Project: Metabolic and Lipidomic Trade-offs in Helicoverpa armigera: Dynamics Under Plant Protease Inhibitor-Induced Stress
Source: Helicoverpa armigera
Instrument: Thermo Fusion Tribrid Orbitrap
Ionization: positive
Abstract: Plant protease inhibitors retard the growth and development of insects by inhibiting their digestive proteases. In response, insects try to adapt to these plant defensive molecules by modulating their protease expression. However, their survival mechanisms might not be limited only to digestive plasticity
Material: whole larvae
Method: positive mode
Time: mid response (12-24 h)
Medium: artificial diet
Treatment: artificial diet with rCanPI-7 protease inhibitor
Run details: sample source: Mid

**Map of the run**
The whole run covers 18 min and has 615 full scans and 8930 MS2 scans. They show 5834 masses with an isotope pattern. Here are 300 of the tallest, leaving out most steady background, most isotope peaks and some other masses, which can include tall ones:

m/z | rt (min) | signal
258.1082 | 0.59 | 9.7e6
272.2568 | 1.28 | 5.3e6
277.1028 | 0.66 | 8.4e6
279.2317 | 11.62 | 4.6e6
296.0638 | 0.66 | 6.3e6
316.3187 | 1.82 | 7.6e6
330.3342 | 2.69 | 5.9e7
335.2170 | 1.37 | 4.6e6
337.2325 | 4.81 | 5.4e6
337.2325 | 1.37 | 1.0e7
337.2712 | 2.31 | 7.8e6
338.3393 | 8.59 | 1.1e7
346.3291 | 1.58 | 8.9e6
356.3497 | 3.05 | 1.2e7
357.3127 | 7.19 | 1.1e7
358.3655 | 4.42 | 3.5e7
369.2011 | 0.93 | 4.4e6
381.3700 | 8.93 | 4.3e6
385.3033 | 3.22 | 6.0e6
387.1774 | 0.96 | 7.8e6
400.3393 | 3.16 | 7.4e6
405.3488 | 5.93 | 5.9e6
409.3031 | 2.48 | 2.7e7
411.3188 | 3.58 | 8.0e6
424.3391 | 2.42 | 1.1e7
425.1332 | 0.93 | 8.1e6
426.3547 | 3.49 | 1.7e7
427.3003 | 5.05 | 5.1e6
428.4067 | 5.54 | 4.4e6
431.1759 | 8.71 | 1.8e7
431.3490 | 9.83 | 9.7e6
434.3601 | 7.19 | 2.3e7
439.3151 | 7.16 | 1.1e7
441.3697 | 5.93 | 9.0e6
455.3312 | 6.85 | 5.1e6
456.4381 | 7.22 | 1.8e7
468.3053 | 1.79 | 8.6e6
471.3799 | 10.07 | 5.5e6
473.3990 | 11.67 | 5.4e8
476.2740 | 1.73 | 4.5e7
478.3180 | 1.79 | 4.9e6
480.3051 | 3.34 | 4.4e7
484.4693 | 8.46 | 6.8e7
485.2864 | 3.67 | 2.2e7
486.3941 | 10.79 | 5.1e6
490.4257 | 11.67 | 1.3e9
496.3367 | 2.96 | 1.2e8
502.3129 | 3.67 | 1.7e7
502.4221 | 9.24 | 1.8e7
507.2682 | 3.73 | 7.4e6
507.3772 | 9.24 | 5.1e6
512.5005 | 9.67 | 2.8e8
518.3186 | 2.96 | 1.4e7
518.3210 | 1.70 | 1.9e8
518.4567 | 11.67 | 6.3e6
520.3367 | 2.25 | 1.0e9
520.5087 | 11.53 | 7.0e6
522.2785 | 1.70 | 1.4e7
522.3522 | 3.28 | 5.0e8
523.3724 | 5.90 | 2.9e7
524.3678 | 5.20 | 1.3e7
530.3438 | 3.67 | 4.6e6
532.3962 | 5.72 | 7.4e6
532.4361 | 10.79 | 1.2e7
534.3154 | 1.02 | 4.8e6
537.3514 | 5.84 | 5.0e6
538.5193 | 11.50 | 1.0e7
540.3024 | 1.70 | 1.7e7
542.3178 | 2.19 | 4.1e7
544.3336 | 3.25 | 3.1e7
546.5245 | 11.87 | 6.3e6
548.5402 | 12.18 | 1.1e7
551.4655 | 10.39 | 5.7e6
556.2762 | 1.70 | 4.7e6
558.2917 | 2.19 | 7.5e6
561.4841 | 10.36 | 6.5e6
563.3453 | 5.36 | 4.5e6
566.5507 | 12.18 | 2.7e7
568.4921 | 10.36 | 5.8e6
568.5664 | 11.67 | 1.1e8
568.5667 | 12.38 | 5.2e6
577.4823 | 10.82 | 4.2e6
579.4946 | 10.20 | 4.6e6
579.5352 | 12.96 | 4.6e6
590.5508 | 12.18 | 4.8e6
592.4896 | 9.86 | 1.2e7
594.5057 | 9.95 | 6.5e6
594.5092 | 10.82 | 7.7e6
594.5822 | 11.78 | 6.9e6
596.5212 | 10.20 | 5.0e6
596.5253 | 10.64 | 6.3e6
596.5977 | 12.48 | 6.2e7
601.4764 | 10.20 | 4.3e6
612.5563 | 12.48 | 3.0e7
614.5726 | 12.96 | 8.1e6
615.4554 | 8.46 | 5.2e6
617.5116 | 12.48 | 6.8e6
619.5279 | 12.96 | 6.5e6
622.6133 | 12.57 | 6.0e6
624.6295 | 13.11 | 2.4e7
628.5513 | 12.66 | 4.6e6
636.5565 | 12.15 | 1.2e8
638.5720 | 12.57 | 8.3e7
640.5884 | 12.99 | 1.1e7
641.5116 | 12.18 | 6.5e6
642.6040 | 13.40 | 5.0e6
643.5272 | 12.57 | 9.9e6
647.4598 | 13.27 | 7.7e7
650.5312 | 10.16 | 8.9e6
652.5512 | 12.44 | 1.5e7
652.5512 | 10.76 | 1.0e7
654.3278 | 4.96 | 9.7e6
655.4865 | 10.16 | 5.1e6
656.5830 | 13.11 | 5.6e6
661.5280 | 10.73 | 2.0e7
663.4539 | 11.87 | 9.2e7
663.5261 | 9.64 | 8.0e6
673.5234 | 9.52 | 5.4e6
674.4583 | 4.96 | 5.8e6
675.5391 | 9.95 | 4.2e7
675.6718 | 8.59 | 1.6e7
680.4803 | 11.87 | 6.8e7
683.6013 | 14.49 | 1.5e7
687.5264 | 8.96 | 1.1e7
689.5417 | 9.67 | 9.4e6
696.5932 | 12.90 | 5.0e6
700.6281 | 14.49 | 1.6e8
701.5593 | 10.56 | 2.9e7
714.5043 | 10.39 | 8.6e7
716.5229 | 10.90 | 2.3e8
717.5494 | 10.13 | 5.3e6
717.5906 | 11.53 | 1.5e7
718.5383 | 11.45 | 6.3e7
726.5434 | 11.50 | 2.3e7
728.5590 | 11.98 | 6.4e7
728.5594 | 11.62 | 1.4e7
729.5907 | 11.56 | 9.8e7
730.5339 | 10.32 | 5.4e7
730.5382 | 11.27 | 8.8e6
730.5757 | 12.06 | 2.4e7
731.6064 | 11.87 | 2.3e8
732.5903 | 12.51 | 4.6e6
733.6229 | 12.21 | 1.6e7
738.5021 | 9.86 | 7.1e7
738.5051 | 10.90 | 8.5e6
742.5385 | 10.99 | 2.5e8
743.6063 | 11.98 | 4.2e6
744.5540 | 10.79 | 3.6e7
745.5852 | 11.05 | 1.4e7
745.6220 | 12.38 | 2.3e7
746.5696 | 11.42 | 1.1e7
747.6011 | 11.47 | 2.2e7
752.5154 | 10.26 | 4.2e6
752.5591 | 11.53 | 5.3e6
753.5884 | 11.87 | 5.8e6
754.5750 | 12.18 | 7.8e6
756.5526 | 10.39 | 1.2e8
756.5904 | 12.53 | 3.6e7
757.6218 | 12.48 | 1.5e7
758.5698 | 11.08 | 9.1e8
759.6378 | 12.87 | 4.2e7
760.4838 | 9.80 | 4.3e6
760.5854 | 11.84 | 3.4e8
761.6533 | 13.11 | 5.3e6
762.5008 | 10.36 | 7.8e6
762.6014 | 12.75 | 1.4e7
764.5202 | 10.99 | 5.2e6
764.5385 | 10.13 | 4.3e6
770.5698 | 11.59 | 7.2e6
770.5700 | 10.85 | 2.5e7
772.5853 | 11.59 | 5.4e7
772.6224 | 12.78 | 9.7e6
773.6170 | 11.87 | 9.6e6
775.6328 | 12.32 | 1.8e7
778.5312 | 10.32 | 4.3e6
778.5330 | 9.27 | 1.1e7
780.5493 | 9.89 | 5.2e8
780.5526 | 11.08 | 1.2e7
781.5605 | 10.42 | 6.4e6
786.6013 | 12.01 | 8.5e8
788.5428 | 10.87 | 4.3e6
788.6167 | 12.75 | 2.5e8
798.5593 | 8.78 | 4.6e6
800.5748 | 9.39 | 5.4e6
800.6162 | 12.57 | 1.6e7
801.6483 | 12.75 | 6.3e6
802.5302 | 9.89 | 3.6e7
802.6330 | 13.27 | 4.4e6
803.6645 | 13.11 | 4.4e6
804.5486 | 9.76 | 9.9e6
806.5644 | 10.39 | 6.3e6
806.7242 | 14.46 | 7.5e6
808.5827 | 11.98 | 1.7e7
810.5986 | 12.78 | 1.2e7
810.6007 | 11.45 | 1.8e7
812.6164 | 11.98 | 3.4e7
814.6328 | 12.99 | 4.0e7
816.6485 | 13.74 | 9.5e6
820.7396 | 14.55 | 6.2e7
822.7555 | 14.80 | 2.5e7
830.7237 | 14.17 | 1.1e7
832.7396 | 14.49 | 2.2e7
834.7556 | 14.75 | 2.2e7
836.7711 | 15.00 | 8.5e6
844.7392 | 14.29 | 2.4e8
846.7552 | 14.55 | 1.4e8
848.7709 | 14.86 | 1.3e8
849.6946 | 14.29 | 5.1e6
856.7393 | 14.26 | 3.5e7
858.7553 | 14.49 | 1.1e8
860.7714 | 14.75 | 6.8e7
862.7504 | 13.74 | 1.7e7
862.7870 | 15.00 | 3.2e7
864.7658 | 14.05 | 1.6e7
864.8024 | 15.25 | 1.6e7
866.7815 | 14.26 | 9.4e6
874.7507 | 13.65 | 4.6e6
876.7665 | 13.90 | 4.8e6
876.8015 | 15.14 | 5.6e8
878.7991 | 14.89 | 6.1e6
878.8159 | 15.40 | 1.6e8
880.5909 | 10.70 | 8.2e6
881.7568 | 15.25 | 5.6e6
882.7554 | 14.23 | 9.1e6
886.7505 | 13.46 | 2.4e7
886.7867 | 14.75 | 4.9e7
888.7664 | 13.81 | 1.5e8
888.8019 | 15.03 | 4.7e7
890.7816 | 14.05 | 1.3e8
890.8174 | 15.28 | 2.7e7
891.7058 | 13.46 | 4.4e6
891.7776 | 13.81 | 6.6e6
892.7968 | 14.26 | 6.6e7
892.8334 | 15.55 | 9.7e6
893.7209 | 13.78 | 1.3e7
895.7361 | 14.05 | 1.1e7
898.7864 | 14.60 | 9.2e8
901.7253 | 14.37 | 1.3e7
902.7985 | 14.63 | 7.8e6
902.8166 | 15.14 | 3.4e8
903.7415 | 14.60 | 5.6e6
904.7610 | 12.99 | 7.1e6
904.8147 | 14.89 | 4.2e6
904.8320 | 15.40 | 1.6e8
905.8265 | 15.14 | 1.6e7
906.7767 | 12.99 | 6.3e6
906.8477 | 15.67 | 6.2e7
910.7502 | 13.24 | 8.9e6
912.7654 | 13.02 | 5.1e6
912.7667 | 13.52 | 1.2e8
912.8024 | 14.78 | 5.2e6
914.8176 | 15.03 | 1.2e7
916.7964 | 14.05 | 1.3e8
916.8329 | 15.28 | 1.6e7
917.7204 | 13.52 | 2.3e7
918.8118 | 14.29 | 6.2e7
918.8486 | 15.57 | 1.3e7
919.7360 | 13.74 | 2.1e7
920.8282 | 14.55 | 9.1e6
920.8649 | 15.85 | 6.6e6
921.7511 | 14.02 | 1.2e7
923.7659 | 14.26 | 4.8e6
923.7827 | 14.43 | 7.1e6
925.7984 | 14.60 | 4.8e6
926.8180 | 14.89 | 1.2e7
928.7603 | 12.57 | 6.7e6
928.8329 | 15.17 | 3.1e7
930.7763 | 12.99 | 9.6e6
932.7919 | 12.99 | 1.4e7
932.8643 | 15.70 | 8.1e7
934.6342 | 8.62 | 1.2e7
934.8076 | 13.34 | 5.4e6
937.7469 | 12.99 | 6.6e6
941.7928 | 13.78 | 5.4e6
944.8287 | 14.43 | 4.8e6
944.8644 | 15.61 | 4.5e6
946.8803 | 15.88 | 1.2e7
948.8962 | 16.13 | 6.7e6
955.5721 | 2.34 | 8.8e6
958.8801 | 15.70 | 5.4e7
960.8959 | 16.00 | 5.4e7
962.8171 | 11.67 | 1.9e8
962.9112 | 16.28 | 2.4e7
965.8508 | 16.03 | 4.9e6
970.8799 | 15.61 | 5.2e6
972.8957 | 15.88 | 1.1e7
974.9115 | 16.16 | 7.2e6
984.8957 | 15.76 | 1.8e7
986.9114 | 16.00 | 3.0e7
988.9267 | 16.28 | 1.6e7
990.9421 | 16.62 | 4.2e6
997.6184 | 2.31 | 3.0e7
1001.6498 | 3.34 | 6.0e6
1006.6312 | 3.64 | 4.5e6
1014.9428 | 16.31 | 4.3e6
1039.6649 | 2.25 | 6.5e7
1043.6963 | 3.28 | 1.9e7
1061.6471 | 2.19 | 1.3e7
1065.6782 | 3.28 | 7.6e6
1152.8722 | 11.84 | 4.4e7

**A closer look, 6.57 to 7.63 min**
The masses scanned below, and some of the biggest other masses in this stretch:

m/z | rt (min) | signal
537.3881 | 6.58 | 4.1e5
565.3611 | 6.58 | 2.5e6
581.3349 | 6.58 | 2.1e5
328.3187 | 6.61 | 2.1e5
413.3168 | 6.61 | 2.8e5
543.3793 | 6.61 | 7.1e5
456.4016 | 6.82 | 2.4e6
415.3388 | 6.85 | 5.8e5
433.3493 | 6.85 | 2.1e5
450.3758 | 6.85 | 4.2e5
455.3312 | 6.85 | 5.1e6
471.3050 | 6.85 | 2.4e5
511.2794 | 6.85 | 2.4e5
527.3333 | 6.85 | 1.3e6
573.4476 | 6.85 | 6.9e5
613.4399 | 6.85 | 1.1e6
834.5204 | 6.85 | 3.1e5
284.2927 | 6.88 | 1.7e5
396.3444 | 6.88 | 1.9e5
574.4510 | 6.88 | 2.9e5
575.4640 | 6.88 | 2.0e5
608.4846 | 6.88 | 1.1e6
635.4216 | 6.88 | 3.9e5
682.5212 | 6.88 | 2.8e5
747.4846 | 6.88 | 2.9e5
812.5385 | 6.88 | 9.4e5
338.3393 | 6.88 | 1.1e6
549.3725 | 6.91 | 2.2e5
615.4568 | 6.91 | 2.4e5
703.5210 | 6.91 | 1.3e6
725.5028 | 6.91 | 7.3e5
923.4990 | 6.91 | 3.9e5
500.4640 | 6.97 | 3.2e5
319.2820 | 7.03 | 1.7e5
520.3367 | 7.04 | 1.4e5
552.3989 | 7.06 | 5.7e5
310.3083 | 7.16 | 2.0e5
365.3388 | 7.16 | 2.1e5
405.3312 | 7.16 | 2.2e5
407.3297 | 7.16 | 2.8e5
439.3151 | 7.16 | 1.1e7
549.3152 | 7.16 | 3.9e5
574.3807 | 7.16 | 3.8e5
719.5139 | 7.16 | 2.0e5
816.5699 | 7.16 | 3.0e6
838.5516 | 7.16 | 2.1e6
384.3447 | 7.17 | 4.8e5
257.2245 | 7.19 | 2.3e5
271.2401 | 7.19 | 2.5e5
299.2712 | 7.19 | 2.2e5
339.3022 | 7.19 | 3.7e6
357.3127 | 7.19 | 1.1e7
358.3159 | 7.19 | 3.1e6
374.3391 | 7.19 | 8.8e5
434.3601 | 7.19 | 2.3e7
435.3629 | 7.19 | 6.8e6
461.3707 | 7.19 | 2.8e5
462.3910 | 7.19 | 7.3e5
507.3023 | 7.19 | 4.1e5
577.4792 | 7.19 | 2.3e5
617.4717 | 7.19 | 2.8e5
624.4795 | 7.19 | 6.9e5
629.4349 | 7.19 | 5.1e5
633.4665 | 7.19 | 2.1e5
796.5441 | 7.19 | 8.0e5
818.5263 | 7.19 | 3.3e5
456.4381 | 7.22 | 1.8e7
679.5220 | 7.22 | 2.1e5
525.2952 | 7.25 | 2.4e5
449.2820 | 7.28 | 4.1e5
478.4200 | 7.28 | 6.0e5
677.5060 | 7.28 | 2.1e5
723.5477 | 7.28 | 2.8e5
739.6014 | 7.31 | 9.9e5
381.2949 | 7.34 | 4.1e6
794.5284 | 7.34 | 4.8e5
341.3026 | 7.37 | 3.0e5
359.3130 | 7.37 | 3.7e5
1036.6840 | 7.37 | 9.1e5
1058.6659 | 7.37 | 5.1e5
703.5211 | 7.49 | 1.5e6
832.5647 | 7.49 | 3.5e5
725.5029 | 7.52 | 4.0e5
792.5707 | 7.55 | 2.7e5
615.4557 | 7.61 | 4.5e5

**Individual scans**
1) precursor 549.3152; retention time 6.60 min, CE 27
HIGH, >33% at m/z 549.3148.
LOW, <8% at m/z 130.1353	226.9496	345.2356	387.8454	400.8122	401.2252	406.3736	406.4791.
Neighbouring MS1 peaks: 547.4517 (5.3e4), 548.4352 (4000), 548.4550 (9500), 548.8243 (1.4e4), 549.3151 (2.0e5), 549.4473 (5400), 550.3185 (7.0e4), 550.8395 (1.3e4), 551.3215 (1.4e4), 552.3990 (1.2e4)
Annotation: Best ion formula, uncertain: C32H46NaO6+. This ion alone may not settle the call.

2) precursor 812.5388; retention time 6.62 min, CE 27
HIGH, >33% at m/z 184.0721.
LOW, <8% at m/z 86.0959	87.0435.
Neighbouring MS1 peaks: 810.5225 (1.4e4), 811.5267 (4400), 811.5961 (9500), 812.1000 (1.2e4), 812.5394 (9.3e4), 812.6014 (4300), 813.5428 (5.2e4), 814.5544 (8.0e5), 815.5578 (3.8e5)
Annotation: Best ion formula, uncertain: C44H79NO10P+. Estimated probability 0.59.

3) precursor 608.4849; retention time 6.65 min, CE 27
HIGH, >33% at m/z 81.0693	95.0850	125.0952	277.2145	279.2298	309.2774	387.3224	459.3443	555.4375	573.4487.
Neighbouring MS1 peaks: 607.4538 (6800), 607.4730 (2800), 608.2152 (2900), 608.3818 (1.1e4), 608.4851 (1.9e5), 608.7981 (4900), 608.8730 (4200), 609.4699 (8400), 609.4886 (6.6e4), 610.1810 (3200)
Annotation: Best ion formula, uncertain: C36H66NO6+. This ion alone may not settle the call. Estimated probability 0.58.

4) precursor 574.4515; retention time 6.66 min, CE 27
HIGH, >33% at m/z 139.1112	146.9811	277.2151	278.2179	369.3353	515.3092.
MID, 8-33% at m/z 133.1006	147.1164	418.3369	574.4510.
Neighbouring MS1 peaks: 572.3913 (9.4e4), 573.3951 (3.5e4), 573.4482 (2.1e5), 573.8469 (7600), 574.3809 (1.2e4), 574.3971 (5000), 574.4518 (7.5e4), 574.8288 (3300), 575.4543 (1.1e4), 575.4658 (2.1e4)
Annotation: Best ion formula, uncertain: C36H61O5+. What was isolated is the M+1 isotope of that ion.

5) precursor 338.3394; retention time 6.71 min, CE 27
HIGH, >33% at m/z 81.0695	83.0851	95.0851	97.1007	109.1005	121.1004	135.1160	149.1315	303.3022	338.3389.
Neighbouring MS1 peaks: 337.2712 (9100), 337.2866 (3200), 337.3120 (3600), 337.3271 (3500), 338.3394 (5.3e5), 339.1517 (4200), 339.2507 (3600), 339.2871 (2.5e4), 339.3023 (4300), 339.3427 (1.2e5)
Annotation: The ion is C22H44NO+. Estimated probability 1.00. Class: Fatty Acyls. May be an in-source fragment.

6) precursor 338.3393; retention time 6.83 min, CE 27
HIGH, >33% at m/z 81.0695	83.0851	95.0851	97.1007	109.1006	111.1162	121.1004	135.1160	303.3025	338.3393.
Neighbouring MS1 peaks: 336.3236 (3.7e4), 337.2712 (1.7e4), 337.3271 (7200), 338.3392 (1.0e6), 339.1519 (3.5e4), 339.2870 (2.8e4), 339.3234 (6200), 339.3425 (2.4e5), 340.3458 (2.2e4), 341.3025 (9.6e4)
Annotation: The ion is C22H44NO+. Estimated probability 1.00. Class: Fatty Acyls. May be an in-source fragment.

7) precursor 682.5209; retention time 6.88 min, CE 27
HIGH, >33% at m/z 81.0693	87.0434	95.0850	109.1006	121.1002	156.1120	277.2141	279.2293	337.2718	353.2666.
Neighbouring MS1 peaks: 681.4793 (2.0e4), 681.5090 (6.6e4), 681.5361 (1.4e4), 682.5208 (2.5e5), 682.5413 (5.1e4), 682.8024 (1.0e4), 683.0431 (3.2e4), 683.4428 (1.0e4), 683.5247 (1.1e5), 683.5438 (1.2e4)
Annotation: Small ions: 109.1006 C8H13+, 95.0850 C7H11+, 87.0434 C4H7O2+, 81.0693 C6H9+. Tentative formulas, best first: C39H72NO8+ 0.18. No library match.

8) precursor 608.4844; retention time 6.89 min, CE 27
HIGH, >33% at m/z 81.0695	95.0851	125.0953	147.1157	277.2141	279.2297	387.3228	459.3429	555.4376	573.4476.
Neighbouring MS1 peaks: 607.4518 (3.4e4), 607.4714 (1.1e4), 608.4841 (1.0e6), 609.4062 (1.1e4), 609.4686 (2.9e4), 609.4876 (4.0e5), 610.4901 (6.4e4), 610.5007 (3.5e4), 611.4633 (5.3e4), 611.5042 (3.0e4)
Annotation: Precursor loses H2O + NH3 to 573.4476. Best ion formula, uncertain: C36H66NO6+. This ion alone may not settle the call. Estimated probability 0.72.

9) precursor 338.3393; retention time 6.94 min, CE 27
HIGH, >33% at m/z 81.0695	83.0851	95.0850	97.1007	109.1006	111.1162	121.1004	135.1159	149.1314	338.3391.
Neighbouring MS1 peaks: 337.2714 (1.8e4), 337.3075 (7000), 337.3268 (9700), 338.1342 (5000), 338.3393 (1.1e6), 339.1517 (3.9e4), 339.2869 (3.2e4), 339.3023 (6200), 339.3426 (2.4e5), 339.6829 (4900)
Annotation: The ion is C22H44NO+. Estimated probability 1.00. Class: Fatty Acyls. May be an in-source fragment.

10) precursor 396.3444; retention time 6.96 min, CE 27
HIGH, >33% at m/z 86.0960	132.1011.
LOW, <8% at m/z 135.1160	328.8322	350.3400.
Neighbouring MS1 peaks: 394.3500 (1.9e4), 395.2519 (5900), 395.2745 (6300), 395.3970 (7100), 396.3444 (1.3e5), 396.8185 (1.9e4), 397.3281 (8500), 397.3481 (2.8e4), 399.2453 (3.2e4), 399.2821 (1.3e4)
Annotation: Probably FA 18:1 amide of leucine, C24H45NO3, as [M+H]+. Estimated probability 0.83.

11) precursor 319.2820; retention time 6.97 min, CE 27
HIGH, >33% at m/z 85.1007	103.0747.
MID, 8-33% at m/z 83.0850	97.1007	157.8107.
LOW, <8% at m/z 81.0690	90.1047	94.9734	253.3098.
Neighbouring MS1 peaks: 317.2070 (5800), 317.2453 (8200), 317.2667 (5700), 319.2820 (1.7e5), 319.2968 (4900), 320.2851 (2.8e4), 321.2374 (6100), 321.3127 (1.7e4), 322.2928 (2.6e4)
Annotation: Ion C18H39O4+, likely [M+H]+ of C18H38O4; structure open. Estimated probability 0.94. Class: Organooxygen compounds.
Structure candidates for C18H38O4 [M+H]+, most likely first:
  1-[2-[2-(2-methoxyethoxy)ethoxy]ethoxy]undecane, CCCCCCCCCCCOCCOCCOCCOC 0.11
  not listed 0.89

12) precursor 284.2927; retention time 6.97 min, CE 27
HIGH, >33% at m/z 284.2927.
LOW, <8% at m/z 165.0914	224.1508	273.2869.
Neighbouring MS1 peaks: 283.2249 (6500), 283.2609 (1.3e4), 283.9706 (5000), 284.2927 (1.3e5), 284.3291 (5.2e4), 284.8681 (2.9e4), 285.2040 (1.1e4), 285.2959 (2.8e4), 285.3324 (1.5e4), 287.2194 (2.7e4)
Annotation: The ion is C18H38NO+. A better scan would help confirm this.

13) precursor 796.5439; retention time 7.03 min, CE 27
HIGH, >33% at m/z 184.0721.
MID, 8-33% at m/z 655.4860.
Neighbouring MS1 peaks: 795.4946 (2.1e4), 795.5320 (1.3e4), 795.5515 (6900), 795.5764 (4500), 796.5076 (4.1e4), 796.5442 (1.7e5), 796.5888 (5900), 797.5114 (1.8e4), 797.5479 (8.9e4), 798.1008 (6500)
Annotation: Ion C44H79NO9P+, likely [M+H]+ of C44H78NO9P; structure open. Estimated probability 0.95. Class: Glycerophospholipids.

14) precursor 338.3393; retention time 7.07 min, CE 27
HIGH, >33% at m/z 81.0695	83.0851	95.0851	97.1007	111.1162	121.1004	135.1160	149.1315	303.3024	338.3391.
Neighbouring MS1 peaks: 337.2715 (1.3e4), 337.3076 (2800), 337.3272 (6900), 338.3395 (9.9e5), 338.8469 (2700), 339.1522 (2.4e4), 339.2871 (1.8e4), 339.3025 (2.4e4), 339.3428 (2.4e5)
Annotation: Precursor loses H2O + NH3 to 303.3024. Ion C22H44NO+, likely [M+H]+ of C22H43NO; structure open. Estimated probability 0.98. Class: Fatty Acyls.

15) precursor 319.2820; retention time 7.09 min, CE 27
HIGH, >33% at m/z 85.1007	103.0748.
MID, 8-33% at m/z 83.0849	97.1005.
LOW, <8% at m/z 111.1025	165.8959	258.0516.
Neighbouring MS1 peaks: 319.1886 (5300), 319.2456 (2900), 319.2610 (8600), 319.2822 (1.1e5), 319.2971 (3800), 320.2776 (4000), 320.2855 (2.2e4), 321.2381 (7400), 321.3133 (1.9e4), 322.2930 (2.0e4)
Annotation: Ion C18H39O4+, likely [M+H]+ of C18H38O4; structure open. Estimated probability 0.95. Class: Organooxygen compounds.
Structure candidates for C18H38O4 [M+H]+, most likely first:
  1-[2-[2-(2-methoxyethoxy)ethoxy]ethoxy]undecane, CCCCCCCCCCCOCCOCCOCCOC 0.11
  not listed 0.89

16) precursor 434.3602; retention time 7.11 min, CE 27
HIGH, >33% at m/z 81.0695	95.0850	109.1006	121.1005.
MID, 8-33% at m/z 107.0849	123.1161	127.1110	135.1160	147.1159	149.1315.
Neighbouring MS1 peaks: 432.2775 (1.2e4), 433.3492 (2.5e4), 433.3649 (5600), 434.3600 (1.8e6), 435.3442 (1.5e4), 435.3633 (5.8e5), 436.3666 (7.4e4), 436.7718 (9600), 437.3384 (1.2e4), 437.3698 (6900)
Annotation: Ion C27H48NO3+, likely [M+NH4]+ of C27H44O3; structure open. Estimated probability 0.75. Class: Prenol lipids.
Structure candidates for C27H44O3 [M+NH4]+, most likely first:
  Secalciferol, C=C1CCC(O)CC1=CC=C1CCCC2(C)C1CCC2C(C)CCC(O)C(C)(C)O 0.11
  not listed 0.89

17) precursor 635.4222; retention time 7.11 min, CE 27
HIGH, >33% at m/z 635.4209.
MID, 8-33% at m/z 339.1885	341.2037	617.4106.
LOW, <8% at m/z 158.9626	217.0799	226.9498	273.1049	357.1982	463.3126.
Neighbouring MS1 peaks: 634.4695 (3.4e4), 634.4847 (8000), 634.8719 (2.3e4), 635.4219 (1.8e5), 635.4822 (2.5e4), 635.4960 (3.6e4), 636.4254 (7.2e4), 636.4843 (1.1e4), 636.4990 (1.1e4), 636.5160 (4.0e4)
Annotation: This mass peaks at the same time as that of scan 3, and together they fit one molecule, C36H62O6, as [M+NH4]+ there and [M+2Na-H]+ here. Without that clue: Formula C33H60N2O8 ([M+Na]+), rings plus double bonds: 5. No structure assigned.

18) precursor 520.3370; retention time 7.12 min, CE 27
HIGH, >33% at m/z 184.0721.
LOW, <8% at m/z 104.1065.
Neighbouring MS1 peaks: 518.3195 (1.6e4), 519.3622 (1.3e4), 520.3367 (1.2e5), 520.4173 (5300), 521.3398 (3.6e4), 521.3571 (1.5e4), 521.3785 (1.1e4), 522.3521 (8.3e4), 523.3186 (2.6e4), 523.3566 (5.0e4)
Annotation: Lipid: LPC 18:2 (C26H50NO7P, [M+H]+).

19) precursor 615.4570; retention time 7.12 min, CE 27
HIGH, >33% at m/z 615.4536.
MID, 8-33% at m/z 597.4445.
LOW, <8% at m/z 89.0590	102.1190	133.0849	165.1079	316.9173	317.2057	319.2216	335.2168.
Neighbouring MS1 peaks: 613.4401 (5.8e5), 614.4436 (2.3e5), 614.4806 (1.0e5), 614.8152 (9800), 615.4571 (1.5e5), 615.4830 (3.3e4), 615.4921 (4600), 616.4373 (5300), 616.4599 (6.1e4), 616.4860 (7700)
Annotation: Best formula C33H62N2O8 as [M+H]+; not identified further.

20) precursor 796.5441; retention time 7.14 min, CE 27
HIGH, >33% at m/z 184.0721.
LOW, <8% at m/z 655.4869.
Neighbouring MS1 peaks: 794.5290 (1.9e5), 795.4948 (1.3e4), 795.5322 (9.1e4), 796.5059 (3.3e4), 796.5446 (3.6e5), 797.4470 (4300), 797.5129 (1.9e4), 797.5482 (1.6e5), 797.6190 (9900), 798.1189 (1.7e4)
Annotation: Ion C44H79NO9P+, likely [M+H]+ of C44H78NO9P; structure open. Estimated probability 0.96. Class: Glycerophospholipids.

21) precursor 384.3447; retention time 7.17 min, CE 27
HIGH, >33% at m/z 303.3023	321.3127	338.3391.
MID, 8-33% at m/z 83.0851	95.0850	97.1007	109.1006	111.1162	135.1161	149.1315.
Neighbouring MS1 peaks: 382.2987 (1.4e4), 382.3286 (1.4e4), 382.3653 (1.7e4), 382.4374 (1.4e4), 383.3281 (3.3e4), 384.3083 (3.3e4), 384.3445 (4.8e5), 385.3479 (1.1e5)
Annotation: Ion C23H46NO3+, likely [M+H]+ of C23H45NO3; structure open. Estimated probability 0.93.
Structure candidates for C23H45NO3 [M+H]+, most likely first:
  23-amino-23-oxotricosanoic acid, NC(=O)CCCCCCCCCCCCCCCCCCCCCC(=O)O 0.13
  not listed 0.87

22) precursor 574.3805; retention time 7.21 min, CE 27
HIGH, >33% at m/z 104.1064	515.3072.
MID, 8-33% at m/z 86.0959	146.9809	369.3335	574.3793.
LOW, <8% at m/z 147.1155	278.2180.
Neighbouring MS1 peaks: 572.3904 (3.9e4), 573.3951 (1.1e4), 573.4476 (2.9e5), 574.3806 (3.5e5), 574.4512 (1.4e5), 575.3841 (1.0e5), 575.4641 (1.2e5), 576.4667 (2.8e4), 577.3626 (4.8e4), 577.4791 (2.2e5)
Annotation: Ion C28H58NNaO7P+, likely [M+Na]+ of C28H58NO7P; structure open. Estimated probability 0.97. Class: Glycerophospholipids.

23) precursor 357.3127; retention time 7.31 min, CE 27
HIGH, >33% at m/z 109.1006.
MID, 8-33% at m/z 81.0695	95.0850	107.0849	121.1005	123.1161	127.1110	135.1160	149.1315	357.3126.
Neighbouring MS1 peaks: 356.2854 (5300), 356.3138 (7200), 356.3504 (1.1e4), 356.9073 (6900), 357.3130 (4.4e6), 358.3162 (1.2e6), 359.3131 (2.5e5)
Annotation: The ion is C25H41O+. Estimated probability 0.99.

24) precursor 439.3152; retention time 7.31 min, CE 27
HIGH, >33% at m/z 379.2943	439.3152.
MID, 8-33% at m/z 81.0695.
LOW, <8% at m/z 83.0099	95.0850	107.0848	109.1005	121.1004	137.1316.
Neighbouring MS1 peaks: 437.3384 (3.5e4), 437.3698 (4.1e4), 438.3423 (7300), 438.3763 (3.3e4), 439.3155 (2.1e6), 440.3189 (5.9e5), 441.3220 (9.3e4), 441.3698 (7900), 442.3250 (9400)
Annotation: This mass peaks at the same time as that of scan 16, and the two masses fit one molecule, C27H44O3, as [M+NH4]+ there and [M+Na]+ here. That would make the ion C27H44NaO3+.
Structure candidates for C27H44O3 [M+Na]+, most likely first:
  CC(=O)OCC=C(C)CCC=C(C)CCC(=O)C(C)CCC=C(C)CCC=C(C)C 0.20
  CC(=O)OCC=C(C)CCC=C(C)C(O)CC=C(C)CCC=C(C)CCC=C(C)C 0.05
  not listed 0.75

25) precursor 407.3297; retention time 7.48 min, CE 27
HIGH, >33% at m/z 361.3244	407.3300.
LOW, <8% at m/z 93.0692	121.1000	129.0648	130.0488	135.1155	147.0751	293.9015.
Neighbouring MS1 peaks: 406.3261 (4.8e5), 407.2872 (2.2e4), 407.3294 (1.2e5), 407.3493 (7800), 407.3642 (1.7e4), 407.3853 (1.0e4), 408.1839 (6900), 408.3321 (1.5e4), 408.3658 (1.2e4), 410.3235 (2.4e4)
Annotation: Precursor loses CH2O2 to 361.3244. Formula: undetermined. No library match.

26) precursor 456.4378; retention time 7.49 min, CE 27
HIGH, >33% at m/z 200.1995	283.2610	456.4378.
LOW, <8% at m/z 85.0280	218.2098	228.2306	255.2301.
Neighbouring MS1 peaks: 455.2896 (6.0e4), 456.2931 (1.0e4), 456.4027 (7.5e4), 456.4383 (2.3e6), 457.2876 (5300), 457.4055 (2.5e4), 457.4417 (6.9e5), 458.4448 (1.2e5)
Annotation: Tentative formulas, best first: C28H58NO3+ 0.54. The first would be C28H57NO3 as [M+H]+. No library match.

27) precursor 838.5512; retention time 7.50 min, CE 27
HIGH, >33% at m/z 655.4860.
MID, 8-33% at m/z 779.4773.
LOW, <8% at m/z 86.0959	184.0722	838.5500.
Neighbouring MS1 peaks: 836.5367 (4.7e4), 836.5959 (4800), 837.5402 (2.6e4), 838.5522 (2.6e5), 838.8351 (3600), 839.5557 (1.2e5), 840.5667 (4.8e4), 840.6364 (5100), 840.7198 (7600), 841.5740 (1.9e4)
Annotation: Precursor loses C3H9N to 779.4773. Probably PC 36:3;O2, C44H82NO10P, as [M+Na]+. This ion alone may not settle the call. Estimated probability 0.71.

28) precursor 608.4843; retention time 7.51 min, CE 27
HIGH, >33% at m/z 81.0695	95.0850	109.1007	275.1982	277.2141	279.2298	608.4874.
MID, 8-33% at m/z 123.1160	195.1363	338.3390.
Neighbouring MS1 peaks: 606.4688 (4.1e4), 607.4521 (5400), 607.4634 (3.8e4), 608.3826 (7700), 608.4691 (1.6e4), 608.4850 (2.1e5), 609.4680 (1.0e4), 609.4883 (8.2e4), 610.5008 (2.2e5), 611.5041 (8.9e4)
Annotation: Best ion formula, uncertain: C36H66NO6+. Estimated probability 0.89.

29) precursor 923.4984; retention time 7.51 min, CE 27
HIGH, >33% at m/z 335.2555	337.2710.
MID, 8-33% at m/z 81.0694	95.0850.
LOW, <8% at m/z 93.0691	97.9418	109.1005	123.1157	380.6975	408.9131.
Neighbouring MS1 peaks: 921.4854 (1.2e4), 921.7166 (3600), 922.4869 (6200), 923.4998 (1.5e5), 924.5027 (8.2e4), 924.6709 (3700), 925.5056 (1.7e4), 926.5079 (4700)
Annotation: Ion C45H81O15P2+, likely [M+H]+ of C45H80O15P2; structure open. Estimated probability 0.81. Class: Glycerophospholipids.

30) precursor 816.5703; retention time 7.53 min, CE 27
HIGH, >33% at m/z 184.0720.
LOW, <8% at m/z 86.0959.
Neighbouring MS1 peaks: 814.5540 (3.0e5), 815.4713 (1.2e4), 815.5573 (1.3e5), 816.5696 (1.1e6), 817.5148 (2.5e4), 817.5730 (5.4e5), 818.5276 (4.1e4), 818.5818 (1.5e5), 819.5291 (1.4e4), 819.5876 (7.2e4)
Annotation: Appears at about the same time as scan 27, and the two masses fit one molecule, C44H82NO10P, as [M+Na]+ there and [M+H]+ here. Probably PC 36:3;O2, C44H82NO10P, as [M+H]+. Estimated probability 0.88.

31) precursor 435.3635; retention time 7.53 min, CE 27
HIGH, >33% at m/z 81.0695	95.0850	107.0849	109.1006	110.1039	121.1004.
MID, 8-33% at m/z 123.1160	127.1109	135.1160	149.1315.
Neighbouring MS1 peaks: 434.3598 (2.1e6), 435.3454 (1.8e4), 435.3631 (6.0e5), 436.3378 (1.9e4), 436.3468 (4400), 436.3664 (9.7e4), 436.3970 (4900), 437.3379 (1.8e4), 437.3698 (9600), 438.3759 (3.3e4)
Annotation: Ion C27H48NO3+, likely [M+NH4]+ of C27H44O3; structure open. What was isolated is the M+1 isotope of that ion. Estimated probability 0.79.

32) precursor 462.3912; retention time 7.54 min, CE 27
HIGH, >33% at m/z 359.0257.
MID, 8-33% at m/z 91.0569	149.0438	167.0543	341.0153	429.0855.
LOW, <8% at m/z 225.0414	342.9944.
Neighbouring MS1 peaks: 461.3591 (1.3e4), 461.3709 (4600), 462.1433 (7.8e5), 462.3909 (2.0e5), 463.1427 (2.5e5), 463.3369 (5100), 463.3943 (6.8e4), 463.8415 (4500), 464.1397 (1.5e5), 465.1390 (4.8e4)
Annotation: Reads as siloxane background ion. Estimated probability 0.95. The spectrum may be mixed.

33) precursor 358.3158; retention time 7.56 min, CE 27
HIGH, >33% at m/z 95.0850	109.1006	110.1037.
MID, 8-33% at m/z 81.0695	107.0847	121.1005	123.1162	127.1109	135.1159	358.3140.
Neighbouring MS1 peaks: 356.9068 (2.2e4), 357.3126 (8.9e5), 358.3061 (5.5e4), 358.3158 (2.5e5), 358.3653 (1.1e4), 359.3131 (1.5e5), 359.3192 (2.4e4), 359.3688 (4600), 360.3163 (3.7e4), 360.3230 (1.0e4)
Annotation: Best ion formula, uncertain: C25H41O+. What was isolated is the M+1 isotope of that ion. Estimated probability 0.88.

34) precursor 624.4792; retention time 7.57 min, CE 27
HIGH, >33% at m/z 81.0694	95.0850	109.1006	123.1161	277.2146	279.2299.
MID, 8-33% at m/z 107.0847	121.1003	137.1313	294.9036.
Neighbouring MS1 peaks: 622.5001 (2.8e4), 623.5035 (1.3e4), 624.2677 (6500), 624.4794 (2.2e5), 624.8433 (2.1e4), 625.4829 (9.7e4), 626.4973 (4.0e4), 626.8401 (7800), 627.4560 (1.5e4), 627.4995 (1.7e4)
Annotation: Best ion formula, uncertain: C36H66NO7+. Estimated probability 0.69.
Structure candidates for C36H62O7 [M+NH4]+, most likely first:
  CCCCCC1OC1CC=CCCCCCCCC(=O)OOOC(=O)CCCCCCCC=CCC1OC1CCCCC (in silico) 0.12
  not listed 0.88

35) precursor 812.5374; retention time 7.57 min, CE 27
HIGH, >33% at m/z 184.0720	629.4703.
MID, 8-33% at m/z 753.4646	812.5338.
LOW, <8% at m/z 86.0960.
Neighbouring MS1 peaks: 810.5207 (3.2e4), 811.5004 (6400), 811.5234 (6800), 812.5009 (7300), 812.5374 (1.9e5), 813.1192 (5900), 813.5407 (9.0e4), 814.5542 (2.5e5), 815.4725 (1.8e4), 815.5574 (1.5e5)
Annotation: Precursor loses C3H9N to 753.4646. Tentatively CCCCCC=CCC1OC1CCCCCCCC(=O)OC(COC(=O)CCCCCCCCc1oc(CCC)c(C)c1C)COP(=O)([O-])OCC[N+](C)(C)C or a related isomer (C44H78NO10P, [M+H]+). Estimated probability 0.50. Class: Glycerophospholipids.

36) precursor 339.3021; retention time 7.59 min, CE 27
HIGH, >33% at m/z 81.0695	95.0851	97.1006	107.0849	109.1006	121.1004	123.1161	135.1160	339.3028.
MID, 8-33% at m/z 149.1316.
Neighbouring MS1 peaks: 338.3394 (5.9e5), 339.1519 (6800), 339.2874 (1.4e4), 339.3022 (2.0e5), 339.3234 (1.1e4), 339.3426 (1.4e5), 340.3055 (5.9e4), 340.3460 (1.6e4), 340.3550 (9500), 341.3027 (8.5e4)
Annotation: This mass peaks at the same time as that of scan 23, and together they fit one molecule, C25H40O, as [M+H]+ there and [M+H-H2O]+ here. The ion is then C25H39+.
Structure candidates for C25H42O2 [M+H-2H2O]+, most likely first:
  CC(=CCCC(C)C1CCC2(C)CC3(O)C(C)CCC3C(C)=CCC12)CO 0.11
  CC(=CCCC(C)C1(O)CCC(C)=CCC=C(C)CCC=C(C)CC1)CO 0.04
  not listed 0.85

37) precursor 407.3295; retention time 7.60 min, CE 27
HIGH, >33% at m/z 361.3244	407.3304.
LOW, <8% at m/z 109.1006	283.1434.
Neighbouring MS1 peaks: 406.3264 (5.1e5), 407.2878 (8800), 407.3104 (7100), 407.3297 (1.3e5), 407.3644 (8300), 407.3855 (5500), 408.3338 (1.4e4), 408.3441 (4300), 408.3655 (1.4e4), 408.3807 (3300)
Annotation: Precursor loses CH2O2 to 361.3244. Best ion formula, uncertain: C23H45NNaO3+. What was isolated is the M+1 isotope of that ion.

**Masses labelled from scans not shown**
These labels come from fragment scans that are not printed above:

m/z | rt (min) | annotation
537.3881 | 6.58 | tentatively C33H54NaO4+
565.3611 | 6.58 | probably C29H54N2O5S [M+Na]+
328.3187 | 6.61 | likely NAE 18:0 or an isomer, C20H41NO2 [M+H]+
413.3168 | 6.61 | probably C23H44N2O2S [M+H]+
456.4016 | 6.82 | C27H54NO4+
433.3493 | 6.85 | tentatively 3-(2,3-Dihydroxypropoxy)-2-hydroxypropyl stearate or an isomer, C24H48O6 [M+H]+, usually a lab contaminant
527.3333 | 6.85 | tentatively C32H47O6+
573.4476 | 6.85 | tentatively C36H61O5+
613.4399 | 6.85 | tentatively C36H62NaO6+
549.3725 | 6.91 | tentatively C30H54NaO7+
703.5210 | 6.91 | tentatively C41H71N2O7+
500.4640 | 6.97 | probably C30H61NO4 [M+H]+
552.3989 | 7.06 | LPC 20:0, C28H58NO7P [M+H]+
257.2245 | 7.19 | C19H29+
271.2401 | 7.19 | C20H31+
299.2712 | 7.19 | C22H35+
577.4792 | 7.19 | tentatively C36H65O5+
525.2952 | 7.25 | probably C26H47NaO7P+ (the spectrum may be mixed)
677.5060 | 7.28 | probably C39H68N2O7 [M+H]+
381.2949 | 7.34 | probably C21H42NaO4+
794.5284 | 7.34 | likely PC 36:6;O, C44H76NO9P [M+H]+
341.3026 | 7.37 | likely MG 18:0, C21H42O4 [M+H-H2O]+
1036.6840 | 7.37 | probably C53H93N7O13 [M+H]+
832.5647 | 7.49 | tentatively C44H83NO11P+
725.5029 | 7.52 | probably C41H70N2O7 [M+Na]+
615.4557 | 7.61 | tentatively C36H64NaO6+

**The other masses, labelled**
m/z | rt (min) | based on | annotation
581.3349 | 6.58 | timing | probably [M+K]+ of the molecule that gives 565.3611 (C29H54N2O5S)
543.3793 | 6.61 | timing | probably [M+H]+ of the molecule that gives 565.3611 (C29H54N2O5S)
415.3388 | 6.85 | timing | probably [M+H-H2O]+ of the molecule that gives 433.3493 (C24H48O6), usually a lab contaminant
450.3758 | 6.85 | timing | probably [M+NH4]+ of the molecule that gives 433.3493 (C24H48O6), usually a lab contaminant
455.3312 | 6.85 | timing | probably [M+Na]+ of the molecule that gives 433.3493 (C24H48O6), usually a lab contaminant
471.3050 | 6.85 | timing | probably [M+K]+ of the molecule that gives 433.3493 (C24H48O6), usually a lab contaminant
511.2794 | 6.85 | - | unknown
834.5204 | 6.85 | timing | probably [M+Na]+ of the molecule that gives 812.5385 (C44H78NO10P)
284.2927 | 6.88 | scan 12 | probably C18H38NO+
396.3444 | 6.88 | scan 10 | likely FA 18:1 amide of leucine, C24H45NO3 [M+H]+
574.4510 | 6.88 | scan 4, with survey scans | probably an isotope peak of 573.4476
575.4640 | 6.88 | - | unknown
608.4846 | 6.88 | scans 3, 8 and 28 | tentatively C36H66NO6+
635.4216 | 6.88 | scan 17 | probably C33H60N2O8 [M+Na]+
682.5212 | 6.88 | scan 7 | unknown
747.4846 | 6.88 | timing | probably [M+2Na-H]+ of the molecule that gives 703.5210 (tentatively C41H70N2O7)
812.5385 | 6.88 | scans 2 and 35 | tentatively CCCCCC=CCC1OC1CCCCCCCC(=O)OC(COC(=O)CCCCCCCCc1oc(CCC)c(C)c1C)COP(=O)([O-])OCC[N+](C)(C)C or an isomer, C44H78NO10P [M+H]+
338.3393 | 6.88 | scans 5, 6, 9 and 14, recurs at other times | probably C22H43NO [M+H]+ (perhaps background, or a peak's tail)
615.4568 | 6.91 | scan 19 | probably C33H62N2O8 [M+H]+
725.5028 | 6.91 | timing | probably [M+Na]+ of the molecule that gives 703.5210 (tentatively C41H70N2O7)
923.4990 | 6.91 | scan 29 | probably C45H80O15P2 [M+H]+
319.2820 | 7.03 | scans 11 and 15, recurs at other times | probably C18H38O4 [M+H]+ (perhaps background, or a peak's tail)
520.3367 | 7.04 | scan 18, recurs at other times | LPC 18:2, C26H50NO7P [M+H]+ (perhaps background, or a peak's tail)
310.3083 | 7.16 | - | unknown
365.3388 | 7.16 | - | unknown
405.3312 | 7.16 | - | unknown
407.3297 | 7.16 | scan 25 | unknown
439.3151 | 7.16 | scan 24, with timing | probably [M+Na]+ of the molecule that gives 434.3601 (C27H44O3)
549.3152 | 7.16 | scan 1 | tentatively C32H46NaO6+
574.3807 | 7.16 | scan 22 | probably C28H58NO7P [M+Na]+
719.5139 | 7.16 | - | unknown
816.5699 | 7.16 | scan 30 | likely PC 36:3;O2, C44H82NO10P [M+H]+
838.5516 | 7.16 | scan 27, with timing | probably [M+Na]+ of the molecule that gives 816.5699 (likely PC 36:3;O2)
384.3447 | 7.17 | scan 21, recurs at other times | probably C23H45NO3 [M+H]+ (perhaps background, or a peak's tail)
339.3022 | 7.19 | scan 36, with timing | probably [M+H-H2O]+ of the molecule that gives 357.3127 (C25H40O)
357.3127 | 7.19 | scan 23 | C25H41O+, which with 374.3391 and 339.3022 fits [M+H]+ of C25H40O
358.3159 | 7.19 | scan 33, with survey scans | probably an isotope peak of 357.3127
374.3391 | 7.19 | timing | probably [M+NH4]+ of the molecule that gives 357.3127 (C25H40O)
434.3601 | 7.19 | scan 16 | probably C27H44O3 [M+NH4]+
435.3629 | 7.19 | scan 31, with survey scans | probably an isotope peak of 434.3601
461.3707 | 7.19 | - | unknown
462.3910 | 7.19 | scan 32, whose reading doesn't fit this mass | unknown
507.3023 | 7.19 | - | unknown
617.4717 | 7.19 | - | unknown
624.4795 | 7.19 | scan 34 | tentatively C36H66NO7+
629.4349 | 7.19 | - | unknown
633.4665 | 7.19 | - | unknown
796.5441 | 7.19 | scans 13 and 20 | probably C44H78NO9P [M+H]+
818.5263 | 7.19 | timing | probably [M+Na]+ of the molecule that gives 796.5441 (C44H78NO9P)
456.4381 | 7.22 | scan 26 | unknown
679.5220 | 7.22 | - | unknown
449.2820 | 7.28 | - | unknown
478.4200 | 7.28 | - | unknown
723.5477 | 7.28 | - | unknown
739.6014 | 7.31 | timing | probably [2M+Na]+ of the molecule that gives 341.3026 (likely MG 18:0)
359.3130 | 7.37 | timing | probably [M+H]+ of the molecule that gives 341.3026 (likely MG 18:0)
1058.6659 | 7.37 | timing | probably [M+Na]+ of the molecule that gives 1036.6840 (C53H93N7O13)
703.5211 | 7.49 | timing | probably [M+H]+ of the molecule that gives 725.5029 (C41H70N2O7)
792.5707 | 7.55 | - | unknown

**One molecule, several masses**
- At 6.58 min, 3 masses probably come from one molecule, C29H54N2O5S: 565.3611 [M+Na]+, 543.3793 [M+H]+ and 581.3349 [M+K]+.
- At 6.85 min, 5 masses probably come from one molecule, tentatively 3-(2,3-Dihydroxypropoxy)-2-hydroxypropyl stearate or an isomer (C24H48O6), usually a lab contaminant: 433.3493 [M+H]+, 455.3312 [M+Na]+, 450.3758 [M+NH4]+, 471.3050 [M+K]+ and 415.3388 [M+H-H2O]+.
- At 6.88 min, 2 masses probably come from one molecule, tentatively CCCCCC=CCC1OC1CCCCCCCC(=O)OC(COC(=O)CCCCCCCCc1oc(CCC)c(C)c1C)COP(=O)([O-])OCC[N+](C)(C)C or an isomer (C44H78NO10P): 812.5385 [M+H]+ and 834.5204 [M+Na]+.
- At 6.91 min, 3 masses probably come from one molecule, C41H70N2O7: 703.5210 [M+H]+, 725.5028 [M+Na]+ and 747.4846 [M+2Na-H]+.
- At 7.16 min, 2 masses probably come from one molecule, likely PC 36:3;O2 (C44H82NO10P): 816.5699 [M+H]+ and 838.5516 [M+Na]+.
- At 7.19 min, 2 masses probably come from one molecule, C27H44O3: 434.3601 [M+NH4]+ and 439.3151 [M+Na]+.
- At 7.19 min, 2 masses probably come from one molecule, C44H78NO9P: 796.5441 [M+H]+ and 818.5263 [M+Na]+.
- At 7.19 min, 3 masses probably come from one molecule, C25H40O: 357.3127 [M+H]+, 374.3391 [M+NH4]+ and 339.3022 [M+H-H2O]+.
- At 7.37 min, 3 masses probably come from one molecule, likely MG 18:0 (C21H42O4): 341.3026 [M+H-H2O]+, 359.3130 [M+H]+ and 739.6014 [2M+Na]+.
- At 7.37 min, 2 masses probably come from one molecule, C53H93N7O13: 1036.6840 [M+H]+ and 1058.6659 [M+Na]+.
- At 7.52 min, 2 masses probably come from one molecule, C41H70N2O7: 725.5029 [M+Na]+ and 703.5211 [M+H]+.